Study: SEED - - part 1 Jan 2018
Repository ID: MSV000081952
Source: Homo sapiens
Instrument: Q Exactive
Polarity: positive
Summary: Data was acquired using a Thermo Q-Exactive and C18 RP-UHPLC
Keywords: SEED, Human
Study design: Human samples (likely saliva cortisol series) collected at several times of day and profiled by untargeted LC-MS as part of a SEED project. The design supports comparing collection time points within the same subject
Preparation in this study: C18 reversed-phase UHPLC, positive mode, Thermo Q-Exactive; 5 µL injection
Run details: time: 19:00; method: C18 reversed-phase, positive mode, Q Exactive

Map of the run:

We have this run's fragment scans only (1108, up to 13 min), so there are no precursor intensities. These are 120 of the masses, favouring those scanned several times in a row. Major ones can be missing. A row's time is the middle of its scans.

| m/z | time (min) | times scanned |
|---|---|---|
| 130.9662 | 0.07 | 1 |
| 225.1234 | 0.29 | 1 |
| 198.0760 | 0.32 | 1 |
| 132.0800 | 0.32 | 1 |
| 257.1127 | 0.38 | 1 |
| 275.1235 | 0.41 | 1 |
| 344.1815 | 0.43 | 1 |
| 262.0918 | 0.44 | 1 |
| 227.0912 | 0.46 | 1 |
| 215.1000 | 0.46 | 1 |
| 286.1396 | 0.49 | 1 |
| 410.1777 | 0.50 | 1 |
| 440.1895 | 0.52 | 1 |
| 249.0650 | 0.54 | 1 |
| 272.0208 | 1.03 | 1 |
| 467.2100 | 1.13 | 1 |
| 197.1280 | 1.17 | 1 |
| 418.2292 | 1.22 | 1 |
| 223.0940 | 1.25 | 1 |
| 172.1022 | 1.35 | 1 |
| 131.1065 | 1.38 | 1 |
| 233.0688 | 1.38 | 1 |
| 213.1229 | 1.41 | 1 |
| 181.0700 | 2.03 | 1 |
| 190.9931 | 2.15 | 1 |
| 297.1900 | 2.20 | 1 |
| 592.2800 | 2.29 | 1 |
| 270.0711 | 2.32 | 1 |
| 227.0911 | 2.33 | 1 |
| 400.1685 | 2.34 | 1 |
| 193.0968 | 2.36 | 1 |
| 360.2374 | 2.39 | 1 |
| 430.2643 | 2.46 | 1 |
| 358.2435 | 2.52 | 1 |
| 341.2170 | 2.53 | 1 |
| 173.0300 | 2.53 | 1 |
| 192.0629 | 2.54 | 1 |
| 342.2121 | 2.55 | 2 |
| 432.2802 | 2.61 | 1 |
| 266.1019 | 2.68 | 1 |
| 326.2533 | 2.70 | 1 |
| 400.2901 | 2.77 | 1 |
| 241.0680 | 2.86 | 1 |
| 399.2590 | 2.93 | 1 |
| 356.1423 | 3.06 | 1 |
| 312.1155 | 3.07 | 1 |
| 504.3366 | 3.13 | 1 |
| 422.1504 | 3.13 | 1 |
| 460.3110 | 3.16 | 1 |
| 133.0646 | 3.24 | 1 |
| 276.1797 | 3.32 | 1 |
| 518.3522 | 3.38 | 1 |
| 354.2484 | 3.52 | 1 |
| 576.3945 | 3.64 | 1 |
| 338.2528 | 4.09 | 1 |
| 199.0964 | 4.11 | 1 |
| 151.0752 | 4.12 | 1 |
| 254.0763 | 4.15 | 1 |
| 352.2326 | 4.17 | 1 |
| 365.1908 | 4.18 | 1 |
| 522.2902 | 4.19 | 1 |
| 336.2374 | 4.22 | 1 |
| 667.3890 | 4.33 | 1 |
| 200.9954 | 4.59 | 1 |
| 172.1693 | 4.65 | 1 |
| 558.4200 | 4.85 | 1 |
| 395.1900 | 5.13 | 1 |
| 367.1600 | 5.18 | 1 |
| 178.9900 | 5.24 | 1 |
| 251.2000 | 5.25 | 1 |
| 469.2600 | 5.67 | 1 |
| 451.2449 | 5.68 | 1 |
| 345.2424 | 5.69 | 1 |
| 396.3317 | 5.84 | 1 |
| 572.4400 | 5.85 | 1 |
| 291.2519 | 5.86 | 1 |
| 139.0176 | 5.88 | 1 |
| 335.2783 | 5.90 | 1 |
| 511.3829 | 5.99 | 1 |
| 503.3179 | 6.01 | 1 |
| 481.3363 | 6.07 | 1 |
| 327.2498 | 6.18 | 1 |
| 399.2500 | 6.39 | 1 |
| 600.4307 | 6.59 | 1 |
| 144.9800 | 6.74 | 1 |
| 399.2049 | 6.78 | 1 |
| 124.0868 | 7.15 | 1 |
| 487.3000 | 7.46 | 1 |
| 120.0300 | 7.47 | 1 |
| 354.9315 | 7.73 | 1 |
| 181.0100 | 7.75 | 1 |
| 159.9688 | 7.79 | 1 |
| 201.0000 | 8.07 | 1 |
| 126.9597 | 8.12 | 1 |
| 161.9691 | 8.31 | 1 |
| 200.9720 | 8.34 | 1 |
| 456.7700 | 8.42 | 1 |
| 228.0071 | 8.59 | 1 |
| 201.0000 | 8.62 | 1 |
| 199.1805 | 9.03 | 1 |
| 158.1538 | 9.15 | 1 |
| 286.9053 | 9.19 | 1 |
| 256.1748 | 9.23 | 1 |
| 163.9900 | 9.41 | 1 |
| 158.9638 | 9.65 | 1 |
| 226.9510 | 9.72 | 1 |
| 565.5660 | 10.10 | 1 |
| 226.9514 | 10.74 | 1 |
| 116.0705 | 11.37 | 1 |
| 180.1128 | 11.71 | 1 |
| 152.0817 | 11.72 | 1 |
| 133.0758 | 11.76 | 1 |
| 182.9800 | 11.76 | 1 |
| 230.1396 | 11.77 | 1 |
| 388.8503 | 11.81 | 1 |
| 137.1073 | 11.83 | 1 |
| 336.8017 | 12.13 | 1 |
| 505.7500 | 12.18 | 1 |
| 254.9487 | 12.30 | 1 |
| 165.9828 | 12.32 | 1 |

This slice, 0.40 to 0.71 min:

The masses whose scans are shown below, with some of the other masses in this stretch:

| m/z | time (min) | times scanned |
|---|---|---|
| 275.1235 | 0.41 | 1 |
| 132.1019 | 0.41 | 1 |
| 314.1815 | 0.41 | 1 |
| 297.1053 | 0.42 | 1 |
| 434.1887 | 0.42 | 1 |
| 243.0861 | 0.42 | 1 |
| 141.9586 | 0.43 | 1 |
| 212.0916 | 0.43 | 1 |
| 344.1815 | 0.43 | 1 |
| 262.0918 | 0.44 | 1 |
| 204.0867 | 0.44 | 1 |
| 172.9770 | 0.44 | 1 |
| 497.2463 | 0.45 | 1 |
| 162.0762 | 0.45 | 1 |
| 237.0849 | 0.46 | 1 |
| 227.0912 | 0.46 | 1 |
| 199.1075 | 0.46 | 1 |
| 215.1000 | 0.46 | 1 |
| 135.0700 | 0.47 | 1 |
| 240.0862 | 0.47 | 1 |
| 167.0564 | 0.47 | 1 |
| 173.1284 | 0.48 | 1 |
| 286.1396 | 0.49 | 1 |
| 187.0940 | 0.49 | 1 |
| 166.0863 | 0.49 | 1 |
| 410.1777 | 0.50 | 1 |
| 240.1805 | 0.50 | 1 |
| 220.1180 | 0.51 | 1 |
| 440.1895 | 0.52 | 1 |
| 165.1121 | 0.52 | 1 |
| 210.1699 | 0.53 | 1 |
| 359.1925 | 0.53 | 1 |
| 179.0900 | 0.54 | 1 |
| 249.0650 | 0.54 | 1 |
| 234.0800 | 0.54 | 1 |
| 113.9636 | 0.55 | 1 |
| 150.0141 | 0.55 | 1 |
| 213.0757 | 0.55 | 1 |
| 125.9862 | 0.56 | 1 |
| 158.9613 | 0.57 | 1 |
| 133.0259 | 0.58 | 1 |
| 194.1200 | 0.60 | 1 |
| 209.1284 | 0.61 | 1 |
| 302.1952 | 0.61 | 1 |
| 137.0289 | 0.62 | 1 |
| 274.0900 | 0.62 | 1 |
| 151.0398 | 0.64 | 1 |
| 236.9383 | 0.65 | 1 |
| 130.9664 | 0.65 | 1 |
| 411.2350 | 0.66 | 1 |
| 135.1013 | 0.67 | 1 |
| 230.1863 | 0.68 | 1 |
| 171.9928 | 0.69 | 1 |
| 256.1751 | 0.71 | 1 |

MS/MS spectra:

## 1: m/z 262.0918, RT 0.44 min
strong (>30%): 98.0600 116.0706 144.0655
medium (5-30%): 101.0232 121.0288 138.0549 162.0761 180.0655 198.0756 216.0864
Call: [M+H]+ of C10H15NO7, probably 2-(3-carboxypropanoylamino)hexanedioic acid, O=C(O)CCCC(NC(=O)CCC(=O)O)C(=O)O. (p = 0.73).
Chance of each structure for C10H15NO7 [M+H]+: 0.73 2-(3-carboxypropanoylamino)hexanedioic acid, O=C(O)CCCC(NC(=O)CCC(=O)O)C(=O)O; 0.27 something else
Peak assignments: 98.0600 C5H8NO+; 101.0232 C4H5O3+ (piece *C(=O)CCC(=O)O); 116.0706 C5H10NO2+; 121.0288 C7H5O2+; 138.0549 C7H8NO2+; 144.0655 C6H10NO3+; 162.0761 C6H12NO4+ (piece *NC(CCCC(=O)O)C(=O)O); 180.0655 C9H10NO3+; 198.0756 C9H12NO4+ (CH2O2 + H2O lost); 216.0864 C9H14NO5+ (CH2O2 lost)

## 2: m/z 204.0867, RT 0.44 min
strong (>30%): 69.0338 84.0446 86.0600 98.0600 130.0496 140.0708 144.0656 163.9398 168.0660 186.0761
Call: Ion formula C8H14NO5+; adduct and structure open. (p = 0.99).
Peak assignments: 69.0338 C4H5O+; 84.0446 C4H6NO+; 86.0600 C4H8NO+; 98.0600 C5H8NO+; 130.0496 C5H8NO3+ (C3H6O2 lost); 140.0708 C7H10NO2+ (CH2O2 + H2O lost); 144.0656 C6H10NO3+ (C2H4O2 lost); 168.0660 C8H10NO3+ (2 H2O lost); 186.0761 C8H12NO4+ (H2O lost)

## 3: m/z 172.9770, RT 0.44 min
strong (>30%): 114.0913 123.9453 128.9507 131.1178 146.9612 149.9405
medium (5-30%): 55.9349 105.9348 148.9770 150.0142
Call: Reads as inorganic or metal-containing ion. (p = 0.80)

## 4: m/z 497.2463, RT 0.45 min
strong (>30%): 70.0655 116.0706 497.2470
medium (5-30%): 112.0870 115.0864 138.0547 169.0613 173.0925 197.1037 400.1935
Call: Low-mass fragments fit 116.0706 C5H10NO2+, 115.0864 C5H11N2O+, 70.0655 C4H8N+. Possible markers: 70.0655 (proline immonium).

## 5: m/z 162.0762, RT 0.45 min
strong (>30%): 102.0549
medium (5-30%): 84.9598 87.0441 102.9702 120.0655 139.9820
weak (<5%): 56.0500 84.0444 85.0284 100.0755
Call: Likely formula C6H11NO4 ([M+H]+, ion C6H12NO4+). (p = 0.94).
Chance of each structure for C6H11NO4 [M+H]+: 0.14 N-acetyl-threonine, CC(=O)NC(C(=O)O)C(C)O; 0.05 O-acetyl-threonine, CC(=O)OC(C)C(N)C(=O)O; 0.81 something else
Peak assignments: 56.0500 C3H6N+; 84.0444 C4H6NO+ (C2H6O3 lost); 85.0284 C4H5O2+ (C2H7NO2 lost); 87.0441 C4H7O2+ (C2H5NO2 lost); 100.0755 C5H10NO+ (CH2O3 lost); 102.0549 C4H8NO2+ (C2H4O2 lost); 120.0655 C4H10NO3+ (C2H2O lost)

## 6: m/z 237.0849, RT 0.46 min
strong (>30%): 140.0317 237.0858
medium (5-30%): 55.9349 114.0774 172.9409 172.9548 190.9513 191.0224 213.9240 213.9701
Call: No annotation.

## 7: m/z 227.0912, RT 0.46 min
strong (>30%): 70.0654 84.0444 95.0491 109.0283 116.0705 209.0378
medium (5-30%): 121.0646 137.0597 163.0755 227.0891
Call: Precursor loses CH2O2 + H2O to 163.0755, C5H8O4 to 95.0491. Low-mass fragments fit 116.0705 C5H10NO2+, 84.0444 C4H6NO+, 70.0654 C4H8N+. Possible markers: 84.0444 (glutamate or glutamine fragment), 70.0654 (proline immonium).

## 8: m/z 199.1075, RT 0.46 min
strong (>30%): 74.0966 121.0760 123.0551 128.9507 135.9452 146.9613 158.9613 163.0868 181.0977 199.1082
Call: Likely formula C9H14N2O3 ([M+H]+, ion C9H15N2O3+). (p = 0.77).
Chance of each structure for C9H14N2O3 [M+H]+: 0.23 2-Methyl-3-(2',3',4'-trihydroxybutyl)pyrazine, Cc1nccnc1CC(O)C(O)CO; 0.77 something else
Peak assignments: 74.0966 C4H12N+; 121.0760 C7H9N2+ (C2H6O3 lost); 123.0551 C6H7N2O+ (C3H8O2 lost); 163.0868 C9H11N2O+ (2 H2O lost); 181.0977 C9H13N2O2+ (H2O lost); 199.1082 C9H15N2O3+ (precursor)

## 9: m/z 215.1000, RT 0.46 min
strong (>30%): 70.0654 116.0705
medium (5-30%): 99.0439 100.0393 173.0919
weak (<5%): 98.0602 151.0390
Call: Low-mass fragments fit 173.0919 C7H13N2O3+, 116.0705 C5H10NO2+, 70.0654 C4H8N+. Possible markers: 70.0654 (proline immonium).

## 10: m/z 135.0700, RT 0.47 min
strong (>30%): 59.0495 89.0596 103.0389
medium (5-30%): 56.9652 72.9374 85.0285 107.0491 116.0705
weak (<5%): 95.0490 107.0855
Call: Low-mass fragments fit 59.0495 C3H7O+.

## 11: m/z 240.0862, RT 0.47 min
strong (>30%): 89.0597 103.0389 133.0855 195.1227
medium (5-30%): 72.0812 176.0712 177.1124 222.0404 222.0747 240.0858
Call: Ion formula probably C11H14NO5+.

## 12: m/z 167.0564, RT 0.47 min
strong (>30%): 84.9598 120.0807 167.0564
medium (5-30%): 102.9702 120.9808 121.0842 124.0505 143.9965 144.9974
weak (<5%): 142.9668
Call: Ion formula C6H7N4O2+; adduct and structure open. A better scan would help confirm this. Much of the strong signal is not assigned to this ion.

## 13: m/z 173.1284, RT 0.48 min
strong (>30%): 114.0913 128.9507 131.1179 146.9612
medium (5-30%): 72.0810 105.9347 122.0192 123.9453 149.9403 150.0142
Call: Neutral formula C8H16N2O2 ([M+H]+); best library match N-(4-acetamidobutyl)acetamide, SMILES CC(=O)NCCCCNC(C)=O.
Peak assignments: 72.0810 C4H10N+; 114.0913 C6H12NO+ (piece *CCCCNC(C)=O); 131.1179 C6H15N2O+ (C2H2O lost)

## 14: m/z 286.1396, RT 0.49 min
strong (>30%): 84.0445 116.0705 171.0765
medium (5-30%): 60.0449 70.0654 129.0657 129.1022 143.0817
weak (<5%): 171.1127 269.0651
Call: Likely formula C12H19N3O5 ([M+H]+, ion C12H20N3O5+). (p = 1.00).
Chance of each structure for C12H19N3O5 [M+H]+: 0.13 CC(=O)NC(CCC(N)=O)C(=O)N1CCCC1C(=O)O (in silico); 0.87 something else
Peak assignments: 60.0449 C2H6NO+; 70.0654 C4H8N+; 84.0445 C4H6NO+; 116.0705 C5H10NO2+; 129.0657 C5H9N2O2+; 129.1022 C6H13N2O+; 143.0817 C6H11N2O2+; 171.0765 C7H11N2O3+

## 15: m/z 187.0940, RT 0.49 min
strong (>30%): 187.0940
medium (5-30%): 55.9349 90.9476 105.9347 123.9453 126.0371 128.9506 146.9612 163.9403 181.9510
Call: Ion formula probably C7H16NaO4+. This ion alone may not settle the call.

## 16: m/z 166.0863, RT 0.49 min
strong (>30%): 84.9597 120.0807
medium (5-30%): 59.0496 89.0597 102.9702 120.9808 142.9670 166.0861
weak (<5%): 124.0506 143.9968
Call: Likely formula C9H11NO2 ([M+H]+, ion C9H12NO2+).

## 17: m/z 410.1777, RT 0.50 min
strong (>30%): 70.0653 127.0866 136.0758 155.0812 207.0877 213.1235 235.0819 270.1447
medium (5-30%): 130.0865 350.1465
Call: Low-mass fragments fit 136.0758 C8H10NO+, 130.0865 C6H12NO2+, 127.0866 C6H11N2O+, 70.0653 C4H8N+. Possible markers: 136.0758 (tyrosine immonium), 70.0653 (proline immonium). Formula candidates: C16H24N7O6+, score 0.09.

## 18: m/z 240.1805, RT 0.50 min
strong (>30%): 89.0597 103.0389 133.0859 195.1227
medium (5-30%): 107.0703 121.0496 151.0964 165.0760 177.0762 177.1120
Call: Likely formula C10H22O5 ([M+NH4]+, ion C10H26NO5+). (p = 0.80).
Peak assignments: 89.0597 C4H9O2+; 103.0389 C4H7O3+; 107.0703 C4H11O3+; 121.0496 C4H9O4+; 151.0964 C6H15O4+ (C4H11NO lost); 177.1120 C8H17O4+; 195.1227 C8H19O5+ (C2H7N lost)

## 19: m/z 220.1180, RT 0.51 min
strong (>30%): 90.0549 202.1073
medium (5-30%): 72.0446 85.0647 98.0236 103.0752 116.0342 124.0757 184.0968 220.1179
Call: Neutral formula C9H17NO5 ([M+H]+); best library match pantothenic acid, SMILES CC(C)(CO)C(O)C(=O)NCCC(=O)O.
Peak assignments: 72.0446 C3H6NO+; 85.0647 C5H9O+; 90.0549 C3H8NO2+; 98.0236 C4H4NO2+; 103.0752 C5H11O2+ (piece *C(O)C(C)(C)CO); 116.0342 C4H6NO3+ (piece *C(=O)NCCC(=O)O); 124.0757 C7H10NO+; 184.0968 C9H14NO3+ (2 H2O lost); 202.1073 C9H16NO4+ (H2O lost); 220.1179 C9H18NO5+ (precursor)

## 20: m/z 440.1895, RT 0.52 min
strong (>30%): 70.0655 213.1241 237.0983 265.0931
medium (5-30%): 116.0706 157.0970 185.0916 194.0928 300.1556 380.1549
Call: Low-mass fragments fit 116.0706 C5H10NO2+, 70.0655 C4H8N+. Possible markers: 70.0655 (proline immonium).

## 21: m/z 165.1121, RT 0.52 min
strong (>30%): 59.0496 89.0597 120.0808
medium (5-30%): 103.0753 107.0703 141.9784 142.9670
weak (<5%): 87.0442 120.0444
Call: Low-mass fragments fit 120.0808 C8H10N+, 107.0703 C4H11O3+, 103.0753 C5H11O2+, 89.0597 C4H9O2+, 59.0496 C3H7O+. Possible markers: 120.0808 (phenylalanine immonium), 89.0597 (polyethylene glycol unit).

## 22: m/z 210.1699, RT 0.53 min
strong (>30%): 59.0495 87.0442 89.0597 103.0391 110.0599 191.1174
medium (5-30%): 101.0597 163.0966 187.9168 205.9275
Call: Ion formula probably C9H24NO4+. (p = 0.58).
Peak assignments: 59.0495 C3H7O+; 87.0442 C4H7O2+; 89.0597 C4H9O2+; 101.0597 C5H9O2+; 103.0391 C4H7O3+

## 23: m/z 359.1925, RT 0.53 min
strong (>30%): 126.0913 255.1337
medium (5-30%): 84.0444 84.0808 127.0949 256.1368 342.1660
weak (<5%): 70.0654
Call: Likely formula C15H26N4O6 ([M+H]+, ion C15H27N4O6+). (p = 0.95).
Peak assignments: 70.0654 C4H8N+; 84.0444 C4H6NO+; 84.0808 C5H10N+; 126.0913 C7H12NO+; 255.1337 C12H19N2O4+; 342.1660 C15H24N3O6+ (NH3 lost)

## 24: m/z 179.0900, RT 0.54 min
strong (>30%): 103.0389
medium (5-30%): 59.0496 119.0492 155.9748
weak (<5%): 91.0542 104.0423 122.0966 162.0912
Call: Likely formula C7H14O5 ([M+H]+, ion C7H15O5+). (p = 0.86).
Chance of each structure for C7H14O5 [M+H]+: 0.12 2-(2-methoxyethoxy)ethyl 2-hydroxyacetate, COCCOCCOC(=O)CO; 0.88 something else
Peak assignments: 59.0496 C3H7O+; 103.0389 C4H7O3+ (C3H8O2 lost)

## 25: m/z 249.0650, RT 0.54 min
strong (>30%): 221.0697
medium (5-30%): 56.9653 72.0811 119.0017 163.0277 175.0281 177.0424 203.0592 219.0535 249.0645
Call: Likely calcium adduct ion: CaC8H17O6+. (p = 0.88)

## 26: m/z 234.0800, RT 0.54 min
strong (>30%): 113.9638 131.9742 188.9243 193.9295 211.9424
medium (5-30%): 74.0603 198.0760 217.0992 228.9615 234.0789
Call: Low-mass fragments fit 74.0603 C3H8NO+.

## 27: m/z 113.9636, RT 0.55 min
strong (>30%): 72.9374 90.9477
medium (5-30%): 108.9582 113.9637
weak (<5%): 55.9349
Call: Likely iron adduct ion: FeC2H4NO+. (p = 0.97)

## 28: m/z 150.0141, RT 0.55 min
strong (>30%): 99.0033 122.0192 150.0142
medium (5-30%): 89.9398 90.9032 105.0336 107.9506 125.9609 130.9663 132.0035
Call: Precursor loses H2O to 132.0035, CO to 122.0192.

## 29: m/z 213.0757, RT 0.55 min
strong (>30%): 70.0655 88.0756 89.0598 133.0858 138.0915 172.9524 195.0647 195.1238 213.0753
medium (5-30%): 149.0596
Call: Precursor loses H2O to 195.0647, CH2O2 + H2O to 149.0596. Low-mass fragments fit 89.0598 C4H9O2+, 70.0655 C4H8N+. Possible markers: 89.0598 (polyethylene glycol unit), 70.0655 (proline immonium).

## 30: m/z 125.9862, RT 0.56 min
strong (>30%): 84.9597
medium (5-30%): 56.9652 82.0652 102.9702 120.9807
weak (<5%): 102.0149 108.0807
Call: Likely calcium adduct ion: CaC3H4NO2+. (p = 0.65)

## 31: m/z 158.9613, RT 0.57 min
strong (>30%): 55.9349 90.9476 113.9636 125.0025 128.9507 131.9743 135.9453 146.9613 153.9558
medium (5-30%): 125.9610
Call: Reads as salt cluster ion. (p = 0.80)

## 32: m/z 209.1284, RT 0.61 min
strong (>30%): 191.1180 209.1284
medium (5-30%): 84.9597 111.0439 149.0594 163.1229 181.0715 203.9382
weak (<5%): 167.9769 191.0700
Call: Ion formula probably C11H17N2O2+. (p = 0.87).
Peak assignments: 111.0439 C6H7O2+ (C5H10N2 lost); 149.0594 C9H9O2+ (C2H8N2 lost); 163.1229 C10H15N2+ (CH2O2 lost); 191.1180 C11H15N2O+ (H2O lost); 209.1284 C11H17N2O2+ (precursor)

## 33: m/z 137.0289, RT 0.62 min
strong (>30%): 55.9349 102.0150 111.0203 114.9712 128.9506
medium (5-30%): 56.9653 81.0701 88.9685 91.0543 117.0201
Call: Reads as inorganic or metal-containing ion. (p = 0.80)

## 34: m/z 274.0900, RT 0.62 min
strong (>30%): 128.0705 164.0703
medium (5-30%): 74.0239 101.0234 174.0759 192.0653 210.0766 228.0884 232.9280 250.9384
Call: Ion formula probably C11H16NO7+. This spectrum alone may not be enough to confirm it. (p = 0.65).
Peak assignments: 74.0239 C2H4NO2+; 101.0234 C4H5O3+; 128.0705 C6H10NO2+; 164.0703 C9H10NO2+; 174.0759 C7H12NO4+; 192.0653 C10H10NO3+; 210.0766 C10H12NO4+ (CH2O2 + H2O lost)

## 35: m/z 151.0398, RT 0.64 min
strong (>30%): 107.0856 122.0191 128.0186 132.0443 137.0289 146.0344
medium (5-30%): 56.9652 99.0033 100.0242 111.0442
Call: Low-mass fragments fit 111.0442 C6H7O2+.

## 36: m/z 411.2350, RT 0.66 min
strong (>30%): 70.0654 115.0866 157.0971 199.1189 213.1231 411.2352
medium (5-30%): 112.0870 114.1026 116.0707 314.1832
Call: Likely formula C18H30N6O5 ([M+H]+, ion C18H31N6O5+). (p = 1.00).
Chance of each structure for C18H30N6O5 [M+H]+: 0.16 CC(=O)NC(CCCNC(=N)N)C(=O)N1CCCC1C(=O)N1CCCC1C(=O)O (in silico); 0.84 something else
Peak assignments: 70.0654 C4H8N+; 112.0870 C5H10N3+; 114.1026 C5H12N3+; 115.0866 C5H11N2O+; 116.0707 C5H10NO2+; 157.0971 C7H13N2O2+; 199.1189 C8H15N4O2+; 213.1231 C10H17N2O3+; 314.1832 C13H24N5O4+ (C5H7NO lost); 411.2352 C18H31N6O5+ (precursor)

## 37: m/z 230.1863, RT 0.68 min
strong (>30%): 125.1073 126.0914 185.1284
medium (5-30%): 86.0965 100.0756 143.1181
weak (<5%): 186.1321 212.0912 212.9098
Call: Ion formula C11H24N3O2+; adduct and structure open. (p = 0.98).
Peak assignments: 86.0965 C5H12N+; 100.0756 C5H10NO+; 125.1073 C7H13N2+; 126.0914 C7H12NO+; 143.1181 C7H15N2O+ (C4H9NO lost); 185.1284 C9H17N2O2+ (C2H7N lost)

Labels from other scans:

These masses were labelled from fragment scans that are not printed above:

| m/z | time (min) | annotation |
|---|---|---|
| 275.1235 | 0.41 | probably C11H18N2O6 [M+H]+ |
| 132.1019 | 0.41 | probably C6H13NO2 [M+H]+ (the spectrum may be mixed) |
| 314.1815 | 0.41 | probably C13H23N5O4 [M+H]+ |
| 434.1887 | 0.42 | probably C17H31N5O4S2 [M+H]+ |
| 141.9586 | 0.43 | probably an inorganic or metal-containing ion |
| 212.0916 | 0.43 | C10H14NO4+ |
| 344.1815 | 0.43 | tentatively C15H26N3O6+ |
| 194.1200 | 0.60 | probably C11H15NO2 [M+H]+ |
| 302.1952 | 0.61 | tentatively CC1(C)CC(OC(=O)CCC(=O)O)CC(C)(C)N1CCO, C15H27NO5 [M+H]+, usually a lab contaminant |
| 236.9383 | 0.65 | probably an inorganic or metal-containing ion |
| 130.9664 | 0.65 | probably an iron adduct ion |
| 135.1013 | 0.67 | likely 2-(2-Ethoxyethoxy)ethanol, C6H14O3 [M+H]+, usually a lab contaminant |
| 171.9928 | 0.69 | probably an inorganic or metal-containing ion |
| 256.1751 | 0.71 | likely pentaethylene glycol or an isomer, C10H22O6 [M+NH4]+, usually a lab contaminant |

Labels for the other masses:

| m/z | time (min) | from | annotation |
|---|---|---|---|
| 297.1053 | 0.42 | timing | probably [M+Na]+ of the molecule that gives 275.1235 (C11H18N2O6) |
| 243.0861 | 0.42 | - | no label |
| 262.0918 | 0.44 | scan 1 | likely 2-(3-carboxypropanoylamino)hexanedioic acid, C10H15NO7 [M+H]+ |
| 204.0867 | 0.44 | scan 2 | C8H14NO5+ |
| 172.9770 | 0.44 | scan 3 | probably an inorganic or metal-containing ion |
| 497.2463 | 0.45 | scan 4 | no label |
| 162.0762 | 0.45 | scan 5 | probably C6H11NO4 [M+H]+ |
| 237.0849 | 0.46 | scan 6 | no label |
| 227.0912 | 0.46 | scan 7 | no label |
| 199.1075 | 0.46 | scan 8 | probably C9H14N2O3 [M+H]+ |
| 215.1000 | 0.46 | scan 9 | no label |
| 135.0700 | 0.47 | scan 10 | no label |
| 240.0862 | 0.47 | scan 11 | tentatively C11H14NO5+ |
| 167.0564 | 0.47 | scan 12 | probably C6H7N4O2+ (the spectrum may be mixed) |
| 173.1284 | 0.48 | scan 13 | putatively N-(4-acetamidobutyl)acetamide, C8H16N2O2 [M+H]+ |
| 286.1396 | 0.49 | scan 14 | probably C12H19N3O5 [M+H]+ |
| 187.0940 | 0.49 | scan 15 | tentatively C7H16NaO4+ |
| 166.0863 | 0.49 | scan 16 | probably C9H11NO2 [M+H]+ |
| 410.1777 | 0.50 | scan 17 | no label |
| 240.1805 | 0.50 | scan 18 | probably C10H22O5 [M+NH4]+ |
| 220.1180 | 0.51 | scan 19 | putatively pantothenic acid, C9H17NO5 [M+H]+ |
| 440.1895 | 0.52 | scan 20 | no label |
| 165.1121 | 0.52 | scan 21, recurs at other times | no label (perhaps background, or a peak's tail) |
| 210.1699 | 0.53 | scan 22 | tentatively C9H24NO4+ |
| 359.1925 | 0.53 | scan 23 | probably C15H26N4O6 [M+H]+ |
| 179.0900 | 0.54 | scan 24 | probably C7H14O5 [M+H]+ |
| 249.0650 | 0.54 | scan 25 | probably a calcium adduct ion |
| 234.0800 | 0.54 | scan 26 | no label |
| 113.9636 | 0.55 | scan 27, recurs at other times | probably an iron adduct ion (perhaps background, or a peak's tail) |
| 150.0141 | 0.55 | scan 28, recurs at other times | no label (perhaps background, or a peak's tail) |
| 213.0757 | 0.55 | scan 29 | no label |
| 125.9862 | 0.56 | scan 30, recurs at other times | probably a calcium adduct ion (perhaps background, or a peak's tail) |
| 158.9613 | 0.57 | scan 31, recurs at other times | probably a salt cluster ion (perhaps background, or a peak's tail) |
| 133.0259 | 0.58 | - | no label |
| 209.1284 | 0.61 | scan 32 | tentatively C11H17N2O2+ |
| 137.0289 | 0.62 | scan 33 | probably an inorganic or metal-containing ion |
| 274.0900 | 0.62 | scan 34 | tentatively C11H16NO7+ |
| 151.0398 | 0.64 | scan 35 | no label |
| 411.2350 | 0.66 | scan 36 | probably C18H30N6O5 [M+H]+ |
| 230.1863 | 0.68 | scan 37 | C11H24N3O2+ |

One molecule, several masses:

- At 0.41 min, 2 masses probably come from one molecule, C11H18N2O6: 275.1235 [M+H]+ and 297.1053 [M+Na]+.